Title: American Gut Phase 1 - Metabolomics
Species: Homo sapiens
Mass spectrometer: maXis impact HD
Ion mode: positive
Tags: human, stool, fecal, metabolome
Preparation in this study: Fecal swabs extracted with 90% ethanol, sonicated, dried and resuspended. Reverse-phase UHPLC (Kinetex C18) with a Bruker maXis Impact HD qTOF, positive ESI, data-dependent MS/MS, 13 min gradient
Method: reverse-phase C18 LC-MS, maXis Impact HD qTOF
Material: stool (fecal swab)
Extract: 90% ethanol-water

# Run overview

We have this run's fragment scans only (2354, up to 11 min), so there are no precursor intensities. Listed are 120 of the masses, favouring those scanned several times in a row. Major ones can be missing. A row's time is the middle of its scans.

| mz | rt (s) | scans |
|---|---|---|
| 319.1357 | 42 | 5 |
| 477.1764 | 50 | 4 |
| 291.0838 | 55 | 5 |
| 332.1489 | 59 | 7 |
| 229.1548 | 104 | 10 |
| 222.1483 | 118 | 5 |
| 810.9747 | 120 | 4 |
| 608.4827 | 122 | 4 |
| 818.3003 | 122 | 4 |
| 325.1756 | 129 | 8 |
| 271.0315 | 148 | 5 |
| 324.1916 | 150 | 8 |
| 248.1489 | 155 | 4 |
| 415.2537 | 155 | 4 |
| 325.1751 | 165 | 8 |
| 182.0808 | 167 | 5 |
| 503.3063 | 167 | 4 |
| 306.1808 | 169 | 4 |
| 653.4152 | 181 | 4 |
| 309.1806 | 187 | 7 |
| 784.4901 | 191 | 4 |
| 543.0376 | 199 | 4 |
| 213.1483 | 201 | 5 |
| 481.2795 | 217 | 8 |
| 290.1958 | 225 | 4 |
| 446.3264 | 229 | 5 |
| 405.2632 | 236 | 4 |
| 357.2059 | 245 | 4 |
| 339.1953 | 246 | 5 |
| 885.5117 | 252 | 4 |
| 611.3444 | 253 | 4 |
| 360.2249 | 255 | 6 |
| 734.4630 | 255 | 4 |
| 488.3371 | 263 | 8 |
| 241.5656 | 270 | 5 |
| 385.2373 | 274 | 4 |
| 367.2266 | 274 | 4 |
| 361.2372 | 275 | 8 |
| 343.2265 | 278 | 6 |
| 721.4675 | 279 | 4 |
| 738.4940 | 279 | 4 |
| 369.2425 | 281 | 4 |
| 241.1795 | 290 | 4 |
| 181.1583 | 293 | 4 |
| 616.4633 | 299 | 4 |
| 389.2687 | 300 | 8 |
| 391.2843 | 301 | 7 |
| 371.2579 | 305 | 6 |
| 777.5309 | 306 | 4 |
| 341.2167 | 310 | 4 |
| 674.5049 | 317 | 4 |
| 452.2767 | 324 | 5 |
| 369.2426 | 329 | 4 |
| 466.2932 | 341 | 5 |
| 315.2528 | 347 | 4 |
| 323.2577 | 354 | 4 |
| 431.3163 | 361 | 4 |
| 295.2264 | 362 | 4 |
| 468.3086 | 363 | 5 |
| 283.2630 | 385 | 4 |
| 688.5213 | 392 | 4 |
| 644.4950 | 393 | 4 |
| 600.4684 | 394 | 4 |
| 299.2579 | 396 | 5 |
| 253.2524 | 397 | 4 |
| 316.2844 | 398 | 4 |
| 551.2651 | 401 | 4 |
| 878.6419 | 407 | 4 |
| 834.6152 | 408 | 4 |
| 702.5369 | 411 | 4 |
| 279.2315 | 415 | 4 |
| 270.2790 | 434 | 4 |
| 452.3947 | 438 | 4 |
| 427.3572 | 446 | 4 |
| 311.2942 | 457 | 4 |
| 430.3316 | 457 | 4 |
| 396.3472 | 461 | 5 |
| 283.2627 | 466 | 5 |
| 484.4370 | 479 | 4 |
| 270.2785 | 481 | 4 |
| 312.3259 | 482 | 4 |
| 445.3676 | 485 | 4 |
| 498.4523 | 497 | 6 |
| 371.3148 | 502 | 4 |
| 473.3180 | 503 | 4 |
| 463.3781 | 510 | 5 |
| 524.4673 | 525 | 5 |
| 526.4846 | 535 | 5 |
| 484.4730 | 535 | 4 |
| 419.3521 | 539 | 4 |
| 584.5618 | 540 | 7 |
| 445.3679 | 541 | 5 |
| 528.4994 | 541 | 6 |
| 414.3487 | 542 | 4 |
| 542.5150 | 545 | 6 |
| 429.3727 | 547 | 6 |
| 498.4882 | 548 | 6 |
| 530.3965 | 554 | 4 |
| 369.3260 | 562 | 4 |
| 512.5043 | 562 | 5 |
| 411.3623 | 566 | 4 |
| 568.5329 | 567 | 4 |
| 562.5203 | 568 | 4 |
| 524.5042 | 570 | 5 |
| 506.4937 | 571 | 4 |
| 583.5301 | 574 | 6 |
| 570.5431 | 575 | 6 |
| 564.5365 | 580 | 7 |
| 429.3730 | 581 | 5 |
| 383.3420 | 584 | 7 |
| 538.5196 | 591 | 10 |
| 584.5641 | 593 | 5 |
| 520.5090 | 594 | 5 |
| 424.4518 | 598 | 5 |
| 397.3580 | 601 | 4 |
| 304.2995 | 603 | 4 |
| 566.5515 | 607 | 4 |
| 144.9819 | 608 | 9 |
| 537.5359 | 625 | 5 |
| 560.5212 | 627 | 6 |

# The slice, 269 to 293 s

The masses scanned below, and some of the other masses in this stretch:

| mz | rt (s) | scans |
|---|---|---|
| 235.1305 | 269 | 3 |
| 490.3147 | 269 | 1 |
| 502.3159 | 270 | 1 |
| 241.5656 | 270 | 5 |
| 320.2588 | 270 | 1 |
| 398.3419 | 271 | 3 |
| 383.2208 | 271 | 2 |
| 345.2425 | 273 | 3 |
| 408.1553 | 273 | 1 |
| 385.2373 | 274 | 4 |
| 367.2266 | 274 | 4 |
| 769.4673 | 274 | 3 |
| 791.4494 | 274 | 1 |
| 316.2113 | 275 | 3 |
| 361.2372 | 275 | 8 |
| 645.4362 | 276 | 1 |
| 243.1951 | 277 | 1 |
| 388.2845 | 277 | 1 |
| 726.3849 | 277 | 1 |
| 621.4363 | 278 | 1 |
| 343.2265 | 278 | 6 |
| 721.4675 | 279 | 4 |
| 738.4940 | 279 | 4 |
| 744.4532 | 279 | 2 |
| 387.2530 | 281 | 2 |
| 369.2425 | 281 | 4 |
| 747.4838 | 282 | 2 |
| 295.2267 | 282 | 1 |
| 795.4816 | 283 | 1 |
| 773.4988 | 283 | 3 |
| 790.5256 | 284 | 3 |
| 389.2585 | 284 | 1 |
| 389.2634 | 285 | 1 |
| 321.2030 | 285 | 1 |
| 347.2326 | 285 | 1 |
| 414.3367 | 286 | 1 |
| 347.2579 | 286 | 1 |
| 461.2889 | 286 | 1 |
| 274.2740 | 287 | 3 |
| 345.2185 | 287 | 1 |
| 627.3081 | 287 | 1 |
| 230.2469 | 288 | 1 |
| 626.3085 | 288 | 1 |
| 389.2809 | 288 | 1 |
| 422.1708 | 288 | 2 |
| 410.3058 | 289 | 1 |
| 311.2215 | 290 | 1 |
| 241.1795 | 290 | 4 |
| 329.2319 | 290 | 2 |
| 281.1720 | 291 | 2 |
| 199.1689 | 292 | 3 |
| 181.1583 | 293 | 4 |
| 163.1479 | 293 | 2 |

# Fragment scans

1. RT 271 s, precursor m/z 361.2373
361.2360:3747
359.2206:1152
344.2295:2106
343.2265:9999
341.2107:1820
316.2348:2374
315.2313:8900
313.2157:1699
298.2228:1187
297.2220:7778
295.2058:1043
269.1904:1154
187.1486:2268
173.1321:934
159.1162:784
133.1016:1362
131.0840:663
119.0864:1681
Likely formula C22H32O4 ([M+H]+, ion C22H33O4+). (p = 0.91).
Peak assignments:
  361.2360: C22H33O4+ precursor
  343.2265: C22H31O3+
  315.2313: C21H31O2+
  313.2157: C21H29O2+
  297.2220: C21H29O+
  295.2058: C21H27O+
  269.1904: C19H25O+
  187.1486: C14H19+
  173.1321: C13H17+
  159.1162: C12H15+
  133.1016: C10H13+
Possible structures for C22H32O4 [M+H]+ (probability):
  CC(C(=O)O)C1CCC2C3CCC4CC5CCC4(C)C3(O5)C(=O)CC12C: 0.19
  CC(C(=O)O)C1CCC2C3CCC4CC(=O)CCC4(C)C3C(=O)CC12C: 0.06
  CC(C(=O)O)C1CCC2C3CCC4CC(O)CCC4(C)C3=CC(=O)C12C: 0.05
  something else: 0.70

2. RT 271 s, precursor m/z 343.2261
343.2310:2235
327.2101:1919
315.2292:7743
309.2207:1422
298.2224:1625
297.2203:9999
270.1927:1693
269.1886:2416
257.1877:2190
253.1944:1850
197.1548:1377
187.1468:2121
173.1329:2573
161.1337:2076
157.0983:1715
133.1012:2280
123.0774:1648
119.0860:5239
Appears at about the same time as scan 1, and the two masses fit one molecule, C22H32O4, as [M+H]+ there and [M+H-H2O]+ here. That would make the ion C22H31O3+.

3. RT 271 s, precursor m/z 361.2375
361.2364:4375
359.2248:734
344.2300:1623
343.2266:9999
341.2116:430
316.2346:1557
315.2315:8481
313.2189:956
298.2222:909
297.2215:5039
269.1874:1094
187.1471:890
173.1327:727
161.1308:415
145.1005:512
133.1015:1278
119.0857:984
Likely formula C22H32O4 ([M+H]+, ion C22H33O4+). (p = 0.95).
Peak assignments:
  361.2364: C22H33O4+ precursor
  343.2266: C22H31O3+
  315.2315: C21H31O2+
  297.2215: C21H29O+
  187.1471: C14H19+
  173.1327: C13H17+
  145.1005: C11H13+
  133.1015: C10H13+
  119.0857: C9H11+
Possible structures for C22H32O4 [M+H]+ (probability):
  CC(C(=O)O)C1CCC2C3CCC4CC5CCC4(C)C3(O5)C(=O)CC12C: 0.10
  CC(=O)C1(O)CCC2C3CC=C4CC(OC=O)CCC4(C)C3CCC21C: 0.03
  CC(=O)C1(C(=O)O)CCC2C3CC=C4CC(O)CCC4(C)C3CCC21C: 0.03
  something else: 0.84

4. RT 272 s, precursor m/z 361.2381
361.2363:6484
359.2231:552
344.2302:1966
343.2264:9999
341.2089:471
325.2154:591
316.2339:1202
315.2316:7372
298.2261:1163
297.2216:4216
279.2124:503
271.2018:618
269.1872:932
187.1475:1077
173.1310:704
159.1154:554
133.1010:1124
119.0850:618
Likely formula C22H32O4 ([M+H]+, ion C22H33O4+). (p = 0.95).
Peak assignments:
  361.2363: C22H33O4+ precursor
  343.2264: C22H31O3+
  325.2154: C22H29O2+
  315.2316: C21H31O2+
  297.2216: C21H29O+
  187.1475: C14H19+
  133.1010: C10H13+
  119.0850: C9H11+
Possible structures for C22H32O4 [M+H]+ (probability):
  CC(C(=O)O)C1CCC2C3CCC4CC5CCC4(C)C3(O5)C(=O)CC12C: 0.10
  CC(=O)C1(O)CCC2C3CC=C4CC(OC=O)CCC4(C)C3CCC21C: 0.03
  CC(=O)C1(C(=O)O)CCC2C3CC=C4CC(O)CCC4(C)C3CCC21C: 0.03
  something else: 0.84

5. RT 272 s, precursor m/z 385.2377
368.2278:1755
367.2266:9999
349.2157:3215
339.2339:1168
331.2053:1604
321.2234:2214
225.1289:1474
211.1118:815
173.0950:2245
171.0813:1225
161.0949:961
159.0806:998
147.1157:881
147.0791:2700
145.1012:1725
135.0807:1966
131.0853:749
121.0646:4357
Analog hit: 3-alpha-7-beta-12-keto | CC(CCC(=O)O)C1CCC2C3C(O)CC4CC(O)CCC4(C)C3CC(=O)C12C | [M+H-2H2O]+ | delta +13.9793 | +O -H2. Ion formula C24H33O4+. The formula is firmer than the structure.
Peak assignments:
  367.2266: C24H31O3+
  349.2157: C24H29O2+
  331.2053: C24H27O+
  211.1118: C15H15O+
  173.0950: C12H13O+
  159.0806: C11H11O+
  147.1157: C11H15+
  145.1012: C11H13+
  135.0807: C9H11O+
  131.0853: C10H11+
  121.0646: C8H9O+

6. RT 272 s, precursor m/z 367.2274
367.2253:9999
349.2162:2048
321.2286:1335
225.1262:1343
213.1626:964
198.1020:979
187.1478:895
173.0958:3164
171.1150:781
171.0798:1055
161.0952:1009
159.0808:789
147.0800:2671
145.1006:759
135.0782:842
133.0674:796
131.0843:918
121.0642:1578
Ion formula C24H31O3+; adduct and structure open. (p = 1.00). Class: Steroids and steroid derivatives.
Peak assignments:
  367.2253: C24H31O3+ precursor
  349.2162: C24H29O2+
  225.1262: C16H17O+
  213.1626: C16H21+
  187.1478: C14H19+
  173.0958: C12H13O+
  171.0798: C12H11O+
  161.0952: C11H13O+
  159.0808: C11H11O+
  147.0800: C10H11O+
  145.1006: C11H13+
  121.0642: C8H9O+

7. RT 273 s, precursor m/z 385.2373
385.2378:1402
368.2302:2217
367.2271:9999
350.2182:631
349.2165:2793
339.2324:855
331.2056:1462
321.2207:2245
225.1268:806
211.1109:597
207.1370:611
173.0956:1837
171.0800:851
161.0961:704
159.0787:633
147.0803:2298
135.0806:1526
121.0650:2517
Ion formula C24H33O4+; adduct and structure open. (p = 1.00).
Peak assignments:
  385.2378: C24H33O4+ precursor
  367.2271: C24H31O3+
  349.2165: C24H29O2+
  339.2324: C23H31O2+
  331.2056: C24H27O+
  321.2207: C23H29O+
  225.1268: C16H17O+
  211.1109: C15H15O+
  207.1370: C13H19O2+
  173.0956: C12H13O+
  171.0800: C12H11O+
  161.0961: C11H13O+
  147.0803: C10H11O+
  135.0806: C9H11O+
  121.0650: C8H9O+

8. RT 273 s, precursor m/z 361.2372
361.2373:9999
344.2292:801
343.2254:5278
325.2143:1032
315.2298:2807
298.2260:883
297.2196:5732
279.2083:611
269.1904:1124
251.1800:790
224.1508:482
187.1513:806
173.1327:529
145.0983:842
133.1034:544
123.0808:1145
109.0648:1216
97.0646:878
Likely formula C22H32O4 ([M+H]+, ion C22H33O4+). (p = 0.92).
Peak assignments:
  361.2373: C22H33O4+ precursor
  343.2254: C22H31O3+
  325.2143: C22H29O2+
  297.2196: C21H29O+
  269.1904: C19H25O+
  251.1800: C19H23+
  173.1327: C13H17+
  123.0808: C8H11O+
  109.0648: C7H9O+
  97.0646: C6H9O+
Possible structures for C22H32O4 [M+H]+ (probability):
  CC(C(=O)O)C1CCC2C3CCC4CC5CCC4(C)C3(O5)C(=O)CC12C: 0.10
  CC(=O)C1(O)CCC2C3CC=C4CC(OC=O)CCC4(C)C3CCC21C: 0.03
  CC(=O)C1(C(=O)O)CCC2C3CC=C4CC(O)CCC4(C)C3CCC21C: 0.03
  something else: 0.84

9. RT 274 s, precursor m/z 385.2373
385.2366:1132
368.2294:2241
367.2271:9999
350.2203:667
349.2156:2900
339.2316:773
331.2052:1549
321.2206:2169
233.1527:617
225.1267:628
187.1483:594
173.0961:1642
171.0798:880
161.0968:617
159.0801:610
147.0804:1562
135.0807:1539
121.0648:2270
Ion formula C24H33O4+; adduct and structure open. (p = 1.00).
Peak assignments:
  385.2366: C24H33O4+ precursor
  367.2271: C24H31O3+
  349.2156: C24H29O2+
  339.2316: C23H31O2+
  331.2052: C24H27O+
  321.2206: C23H29O+
  233.1527: C15H21O2+
  225.1267: C16H17O+
  187.1483: C14H19+
  173.0961: C12H13O+
  171.0798: C12H11O+
  161.0968: C11H13O+
  159.0801: C11H11O+
  147.0804: C10H11O+
  135.0807: C9H11O+
  121.0648: C8H9O+

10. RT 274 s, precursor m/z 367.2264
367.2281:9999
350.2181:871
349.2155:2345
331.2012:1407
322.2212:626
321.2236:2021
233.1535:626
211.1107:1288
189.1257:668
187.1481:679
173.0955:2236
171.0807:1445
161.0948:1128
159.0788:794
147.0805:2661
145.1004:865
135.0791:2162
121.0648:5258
Ion formula C24H31O3+; adduct and structure open. (p = 1.00). Class: Steroids and steroid derivatives.
Peak assignments:
  367.2281: C24H31O3+ precursor
  349.2155: C24H29O2+
  233.1535: C15H21O2+
  211.1107: C15H15O+
  187.1481: C14H19+
  173.0955: C12H13O+
  171.0807: C12H11O+
  147.0805: C10H11O+
  145.1004: C11H13+
  121.0648: C8H9O+

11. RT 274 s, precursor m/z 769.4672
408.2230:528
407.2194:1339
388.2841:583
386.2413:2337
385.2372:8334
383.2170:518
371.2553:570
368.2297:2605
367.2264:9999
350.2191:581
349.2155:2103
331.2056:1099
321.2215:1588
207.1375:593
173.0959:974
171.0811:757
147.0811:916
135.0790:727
Tentative composition C48H65O8+. (p = 0.82).
Peak assignments:
  407.2194: C26H31O4+
  385.2372: C24H33O4+
  367.2264: C24H31O3+
  349.2155: C24H29O2+
  331.2056: C24H27O+
  321.2215: C23H29O+
  207.1375: C13H19O2+
  173.0959: C12H13O+
  171.0811: C12H11O+
  147.0811: C10H11O+

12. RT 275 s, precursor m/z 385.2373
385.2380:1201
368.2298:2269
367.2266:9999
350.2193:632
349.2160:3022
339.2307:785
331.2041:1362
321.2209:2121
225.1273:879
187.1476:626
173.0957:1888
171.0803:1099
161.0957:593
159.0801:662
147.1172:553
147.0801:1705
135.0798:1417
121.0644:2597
Level 3: related to the [M+H-2H2O]+ ion of 3-alpha-7-beta-12-keto, CC(CCC(=O)O)C1CCC2C3C(O)CC4CC(O)CCC4(C)C3CC(=O)C12C, with +O -H2 (+13.9793 Da). Ion formula C24H33O4+. The scaffold is a hypothesis.
Peak assignments:
  385.2380: C24H33O4+ precursor
  367.2266: C24H31O3+
  349.2160: C24H29O2+
  339.2307: C23H31O2+
  331.2041: C24H27O+
  321.2209: C23H29O+
  225.1273: C16H17O+
  187.1476: C14H19+
  173.0957: C12H13O+
  171.0803: C12H11O+
  161.0957: C11H13O+
  159.0801: C11H11O+
  147.1172: C11H15+
  147.0801: C10H11O+
  135.0798: C9H11O+
  121.0644: C8H9O+

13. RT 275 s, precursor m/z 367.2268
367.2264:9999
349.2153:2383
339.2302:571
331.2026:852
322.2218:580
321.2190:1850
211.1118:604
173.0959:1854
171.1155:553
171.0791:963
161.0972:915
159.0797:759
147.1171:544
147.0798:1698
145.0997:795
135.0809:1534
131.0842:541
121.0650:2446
Ion formula C24H31O3+; adduct and structure open. (p = 1.00).
Peak assignments:
  367.2264: C24H31O3+ precursor
  349.2153: C24H29O2+
  339.2302: C23H31O2+
  211.1118: C15H15O+
  173.0959: C12H13O+
  159.0797: C11H11O+
  147.1171: C11H15+
  147.0798: C10H11O+
  135.0809: C9H11O+
  121.0650: C8H9O+

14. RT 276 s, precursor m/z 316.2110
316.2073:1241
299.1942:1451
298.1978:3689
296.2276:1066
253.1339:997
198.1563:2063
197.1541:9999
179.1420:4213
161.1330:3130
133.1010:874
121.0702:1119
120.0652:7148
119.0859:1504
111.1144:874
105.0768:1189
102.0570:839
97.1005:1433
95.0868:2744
Likely formula C16H29NO5 ([M+H]+, ion C16H30NO5+). (p = 0.81). Class: Carboxylic acids and derivatives.
Peak assignments:
  197.1541: C12H21O2+
  179.1420: C12H19O+
  161.1330: C12H17+
  133.1010: C10H13+
  120.0652: C4H10NO3+
  119.0859: C9H11+
  97.1005: C7H13+

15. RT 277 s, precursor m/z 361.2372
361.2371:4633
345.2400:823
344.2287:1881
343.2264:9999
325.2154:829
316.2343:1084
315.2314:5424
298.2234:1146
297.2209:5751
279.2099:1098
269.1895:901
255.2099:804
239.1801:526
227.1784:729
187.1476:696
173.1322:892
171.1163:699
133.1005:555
Ion formula C22H33O4+; adduct and structure open. (p = 1.00).
Peak assignments:
  361.2371: C22H33O4+ precursor
  343.2264: C22H31O3+
  325.2154: C22H29O2+
  315.2314: C21H31O2+
  297.2209: C21H29O+
  279.2099: C21H27+
  269.1895: C19H25O+
  255.2099: C19H27+
  239.1801: C18H23+
  227.1784: C17H23+
  187.1476: C14H19+
  173.1322: C13H17+
  171.1163: C13H15+
  133.1005: C10H13+

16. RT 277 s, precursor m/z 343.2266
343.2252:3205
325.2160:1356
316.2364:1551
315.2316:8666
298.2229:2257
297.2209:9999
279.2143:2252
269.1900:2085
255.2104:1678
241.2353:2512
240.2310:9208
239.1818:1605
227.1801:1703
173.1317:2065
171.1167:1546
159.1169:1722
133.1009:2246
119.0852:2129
Comes out with scan 1, and together they fit one molecule, C22H32O4, as [M+H]+ there and [M+H-H2O]+ here. The ion is then C22H31O3+.
Peak assignments:
  343.2252: C22H31O3+ precursor
  325.2160: C22H29O2+
  315.2316: C21H31O2+
  297.2209: C21H29O+
  269.1900: C19H25O+
  255.2104: C19H27+
  227.1801: C17H23+
  173.1317: C13H17+
  171.1167: C13H15+
  159.1169: C12H15+
  133.1009: C10H13+
  119.0852: C9H11+

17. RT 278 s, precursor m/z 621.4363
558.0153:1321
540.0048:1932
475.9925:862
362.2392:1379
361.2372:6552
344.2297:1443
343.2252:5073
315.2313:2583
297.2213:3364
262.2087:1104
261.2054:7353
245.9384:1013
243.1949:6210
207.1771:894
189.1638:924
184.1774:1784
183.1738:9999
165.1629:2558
Tentative composition C36H61O8+. (p = 0.86).
Peak assignments:
  361.2372: C22H33O4+
  343.2252: C22H31O3+
  315.2313: C21H31O2+
  297.2213: C21H29O+
  261.2054: C14H29O4+
  243.1949: C14H27O3+
  189.1638: C14H21+
  183.1738: C12H23O+
  165.1629: C12H21+

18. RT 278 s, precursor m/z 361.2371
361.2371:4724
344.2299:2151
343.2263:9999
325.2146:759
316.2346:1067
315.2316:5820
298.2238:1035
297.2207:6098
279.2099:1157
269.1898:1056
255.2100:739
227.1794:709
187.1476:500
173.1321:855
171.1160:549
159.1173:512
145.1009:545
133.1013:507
Level 3: related to the [M+H]+ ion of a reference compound, C=CC1(C)CC(O)C2(CCC3C(C)(C(=O)O)CCCC3(C)C2=O)C1, with +C2H2 (+26.0157 Da). Formula C22H32O4, [M+H]+. The scaffold is a hypothesis.
Peak assignments:
  361.2371: C22H33O4+ precursor
  343.2263: C22H31O3+
  325.2146: C22H29O2+
  315.2316: C21H31O2+
  297.2207: C21H29O+
  279.2099: C21H27+
  255.2100: C19H27+
  227.1794: C17H23+
  187.1476: C14H19+
  173.1321: C13H17+
  171.1160: C13H15+
  159.1173: C12H15+
  145.1009: C11H13+
  133.1013: C10H13+

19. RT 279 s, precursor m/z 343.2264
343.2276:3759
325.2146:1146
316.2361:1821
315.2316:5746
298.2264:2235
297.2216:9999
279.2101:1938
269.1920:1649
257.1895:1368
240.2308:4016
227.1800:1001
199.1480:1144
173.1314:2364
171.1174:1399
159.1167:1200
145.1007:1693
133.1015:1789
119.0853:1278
Elutes with scan 1, and the two masses fit one molecule, C22H32O4, as [M+H]+ there and [M+H-H2O]+ here. The ion is then C22H31O3+.
Peak assignments:
  343.2276: C22H31O3+ precursor
  325.2146: C22H29O2+
  315.2316: C21H31O2+
  297.2216: C21H29O+
  279.2101: C21H27+
  257.1895: C18H25O+
  227.1800: C17H23+
  199.1480: C15H19+
  173.1314: C13H17+
  171.1174: C13H15+
  159.1167: C12H15+
  145.1007: C11H13+
  133.1015: C10H13+
  119.0853: C9H11+

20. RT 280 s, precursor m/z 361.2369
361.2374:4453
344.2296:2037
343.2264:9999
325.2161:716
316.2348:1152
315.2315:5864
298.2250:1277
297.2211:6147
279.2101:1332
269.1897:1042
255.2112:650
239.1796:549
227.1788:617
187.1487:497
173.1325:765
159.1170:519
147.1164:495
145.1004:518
Ion formula C22H33O4+; adduct and structure open. (p = 1.00).
Peak assignments:
  361.2374: C22H33O4+ precursor
  343.2264: C22H31O3+
  325.2161: C22H29O2+
  315.2315: C21H31O2+
  297.2211: C21H29O+
  279.2101: C21H27+
  269.1897: C19H25O+
  255.2112: C19H27+
  239.1796: C18H23+
  227.1788: C17H23+
  187.1487: C14H19+
  173.1325: C13H17+
  159.1170: C12H15+
  147.1164: C11H15+
  145.1004: C11H13+

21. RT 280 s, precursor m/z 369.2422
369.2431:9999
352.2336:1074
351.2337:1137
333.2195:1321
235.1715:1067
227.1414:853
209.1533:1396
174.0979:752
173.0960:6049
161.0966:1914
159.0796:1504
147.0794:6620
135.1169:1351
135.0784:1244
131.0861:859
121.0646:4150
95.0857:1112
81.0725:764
Ion formula C24H33O3+; adduct and structure open. (p = 1.00).
Peak assignments:
  369.2431: C24H33O3+ precursor
  333.2195: C24H29O+
  209.1533: C13H21O2+
  173.0960: C12H13O+
  161.0966: C11H13O+
  159.0796: C11H11O+
  147.0794: C10H11O+
  135.1169: C10H15+
  131.0861: C10H11+
  121.0646: C8H9O+
  95.0857: C7H11+
Possible structures (probability):
  3-Oxochola-1,4,6-trien-24-oic acid, CC(CCC(=O)O)C1CCC2C3C=CC4=CC(=O)C=CC4(C)C3CCC12C as [M+H]+: 0.11
  7alpha-Hydroxy-3-oxochola-1,4-dien-24-oic Acid, CC(CCC(=O)O)C1CCC2C3C(O)CC4=CC(=O)C=CC4(C)C3CCC12C as [M+H-H2O]+: 0.11
  something else: 0.78

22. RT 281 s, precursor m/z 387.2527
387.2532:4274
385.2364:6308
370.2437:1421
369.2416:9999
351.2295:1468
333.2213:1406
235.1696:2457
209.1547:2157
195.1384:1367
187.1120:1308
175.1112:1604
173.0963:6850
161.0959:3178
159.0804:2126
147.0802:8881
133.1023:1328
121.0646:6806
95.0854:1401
Ion formula C24H35O4+; adduct and structure open. (p = 0.93).
Peak assignments:
  387.2532: C24H35O4+ precursor
  369.2416: C24H33O3+
  333.2213: C24H29O+
  235.1696: C15H23O2+
  195.1384: C12H19O2+
  187.1120: C13H15O+
  175.1112: C12H15O+
  173.0963: C12H13O+
  161.0959: C11H13O+
  159.0804: C11H11O+
  147.0802: C10H11O+
  121.0646: C8H9O+
  95.0854: C7H11+

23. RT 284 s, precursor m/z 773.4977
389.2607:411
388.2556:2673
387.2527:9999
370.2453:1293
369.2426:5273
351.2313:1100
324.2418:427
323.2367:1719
Ion formula C48H69O8+; adduct and structure open. (p = 0.93).
Peak assignments:
  387.2527: C24H35O4+
  369.2426: C24H33O3+
  351.2313: C24H31O2+
  323.2367: C23H31O+

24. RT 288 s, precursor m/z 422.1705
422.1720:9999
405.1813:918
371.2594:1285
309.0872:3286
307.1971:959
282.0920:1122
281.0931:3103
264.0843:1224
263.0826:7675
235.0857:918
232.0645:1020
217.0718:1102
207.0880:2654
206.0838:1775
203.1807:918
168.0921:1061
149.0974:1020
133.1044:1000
Likely formula C23H23N3O5 ([M+H]+, ion C23H24N3O5+).

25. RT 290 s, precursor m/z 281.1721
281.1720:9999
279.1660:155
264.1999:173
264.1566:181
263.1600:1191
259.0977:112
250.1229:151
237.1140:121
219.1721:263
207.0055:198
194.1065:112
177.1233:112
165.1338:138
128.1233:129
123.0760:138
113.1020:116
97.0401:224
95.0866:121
Tentative composition C14H26NaO4+.

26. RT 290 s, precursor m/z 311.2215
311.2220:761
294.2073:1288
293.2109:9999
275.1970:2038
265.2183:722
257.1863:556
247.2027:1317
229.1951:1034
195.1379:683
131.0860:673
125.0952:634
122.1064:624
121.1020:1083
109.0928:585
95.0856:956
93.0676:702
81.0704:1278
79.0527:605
Likely formula C18H30O4 ([M+H]+, ion C18H31O4+). (p = 0.79).
Peak assignments:
  311.2220: C18H31O4+ precursor
  293.2109: C18H29O3+
  229.1951: C17H25+
  195.1379: C12H19O2+
  131.0860: C10H11+
  125.0952: C8H13O+
  121.1020: C9H13+
  95.0856: C7H11+
  81.0704: C6H9+

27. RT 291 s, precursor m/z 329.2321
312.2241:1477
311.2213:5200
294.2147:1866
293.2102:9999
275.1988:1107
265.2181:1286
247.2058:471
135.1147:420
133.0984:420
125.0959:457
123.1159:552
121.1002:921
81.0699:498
Likely formula C18H32O5 ([M+H]+, ion C18H33O5+). (p = 0.77).
Peak assignments:
  311.2213: C18H31O4+
  293.2102: C18H29O3+
  247.2058: C17H27O+
  125.0959: C8H13O+
  123.1159: C9H15+
  121.1002: C9H13+
  81.0699: C6H9+

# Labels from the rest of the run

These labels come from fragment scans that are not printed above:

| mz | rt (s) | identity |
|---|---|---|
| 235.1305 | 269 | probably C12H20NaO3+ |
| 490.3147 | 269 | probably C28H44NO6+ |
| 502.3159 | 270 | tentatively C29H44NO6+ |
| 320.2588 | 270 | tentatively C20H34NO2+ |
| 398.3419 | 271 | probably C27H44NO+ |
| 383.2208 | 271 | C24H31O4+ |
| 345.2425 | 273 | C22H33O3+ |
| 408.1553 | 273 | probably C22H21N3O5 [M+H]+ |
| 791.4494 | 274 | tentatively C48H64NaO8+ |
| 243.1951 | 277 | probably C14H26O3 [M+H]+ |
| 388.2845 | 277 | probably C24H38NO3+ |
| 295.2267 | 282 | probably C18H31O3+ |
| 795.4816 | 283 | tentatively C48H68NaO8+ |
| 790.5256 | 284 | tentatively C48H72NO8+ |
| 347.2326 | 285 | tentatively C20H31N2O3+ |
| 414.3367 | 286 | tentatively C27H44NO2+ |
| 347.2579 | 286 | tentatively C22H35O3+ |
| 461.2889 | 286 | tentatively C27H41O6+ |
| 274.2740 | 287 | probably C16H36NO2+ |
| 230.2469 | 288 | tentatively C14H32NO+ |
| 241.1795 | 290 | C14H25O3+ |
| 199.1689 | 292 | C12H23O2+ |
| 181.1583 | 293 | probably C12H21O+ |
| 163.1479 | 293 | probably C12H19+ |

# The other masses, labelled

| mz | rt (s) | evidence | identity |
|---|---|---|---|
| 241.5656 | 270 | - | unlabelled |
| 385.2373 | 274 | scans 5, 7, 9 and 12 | C24H33O4+ |
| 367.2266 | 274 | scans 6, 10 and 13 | C24H31O3+ |
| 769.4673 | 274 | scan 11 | tentatively C48H65O8+ |
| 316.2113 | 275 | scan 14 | probably C16H29NO5 [M+H]+ |
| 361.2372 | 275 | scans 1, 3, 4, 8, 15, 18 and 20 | probably C22H32O4 [M+H]+ |
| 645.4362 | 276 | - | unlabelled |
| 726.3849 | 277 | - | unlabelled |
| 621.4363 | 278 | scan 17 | tentatively C36H61O8+ |
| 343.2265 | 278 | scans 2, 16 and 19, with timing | probably [M+H-H2O]+ of the molecule that gives 361.2372 (C22H32O4) |
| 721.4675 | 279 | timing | probably [2M+H]+ of the molecule that gives 361.2372 (C22H32O4) |
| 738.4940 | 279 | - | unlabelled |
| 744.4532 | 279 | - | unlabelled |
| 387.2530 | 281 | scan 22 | C24H35O4+ |
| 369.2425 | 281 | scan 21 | C24H33O3+ |
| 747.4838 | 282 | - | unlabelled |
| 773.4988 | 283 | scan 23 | C48H69O8+ |
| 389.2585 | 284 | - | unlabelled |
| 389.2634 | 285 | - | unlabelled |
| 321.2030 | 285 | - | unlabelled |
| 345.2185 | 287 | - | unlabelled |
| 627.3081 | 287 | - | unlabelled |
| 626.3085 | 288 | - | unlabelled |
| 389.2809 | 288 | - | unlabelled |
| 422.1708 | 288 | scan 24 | probably C23H23N3O5 [M+H]+ |
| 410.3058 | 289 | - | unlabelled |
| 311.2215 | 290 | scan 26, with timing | probably [M+H-H2O]+ of the molecule that gives 329.2319 (C18H32O5) |
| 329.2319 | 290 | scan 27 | probably C18H32O5 [M+H]+ |
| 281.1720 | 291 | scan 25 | tentatively C14H26NaO4+ |

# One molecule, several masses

- At 275 s, 3 masses probably come from one molecule, C22H32O4: 361.2372 [M+H]+, 343.2265 [M+H-H2O]+ and 721.4675 [2M+H]+.
- At 290 s, 2 masses probably come from one molecule, C18H32O5: 329.2319 [M+H]+ and 311.2215 [M+H-H2O]+.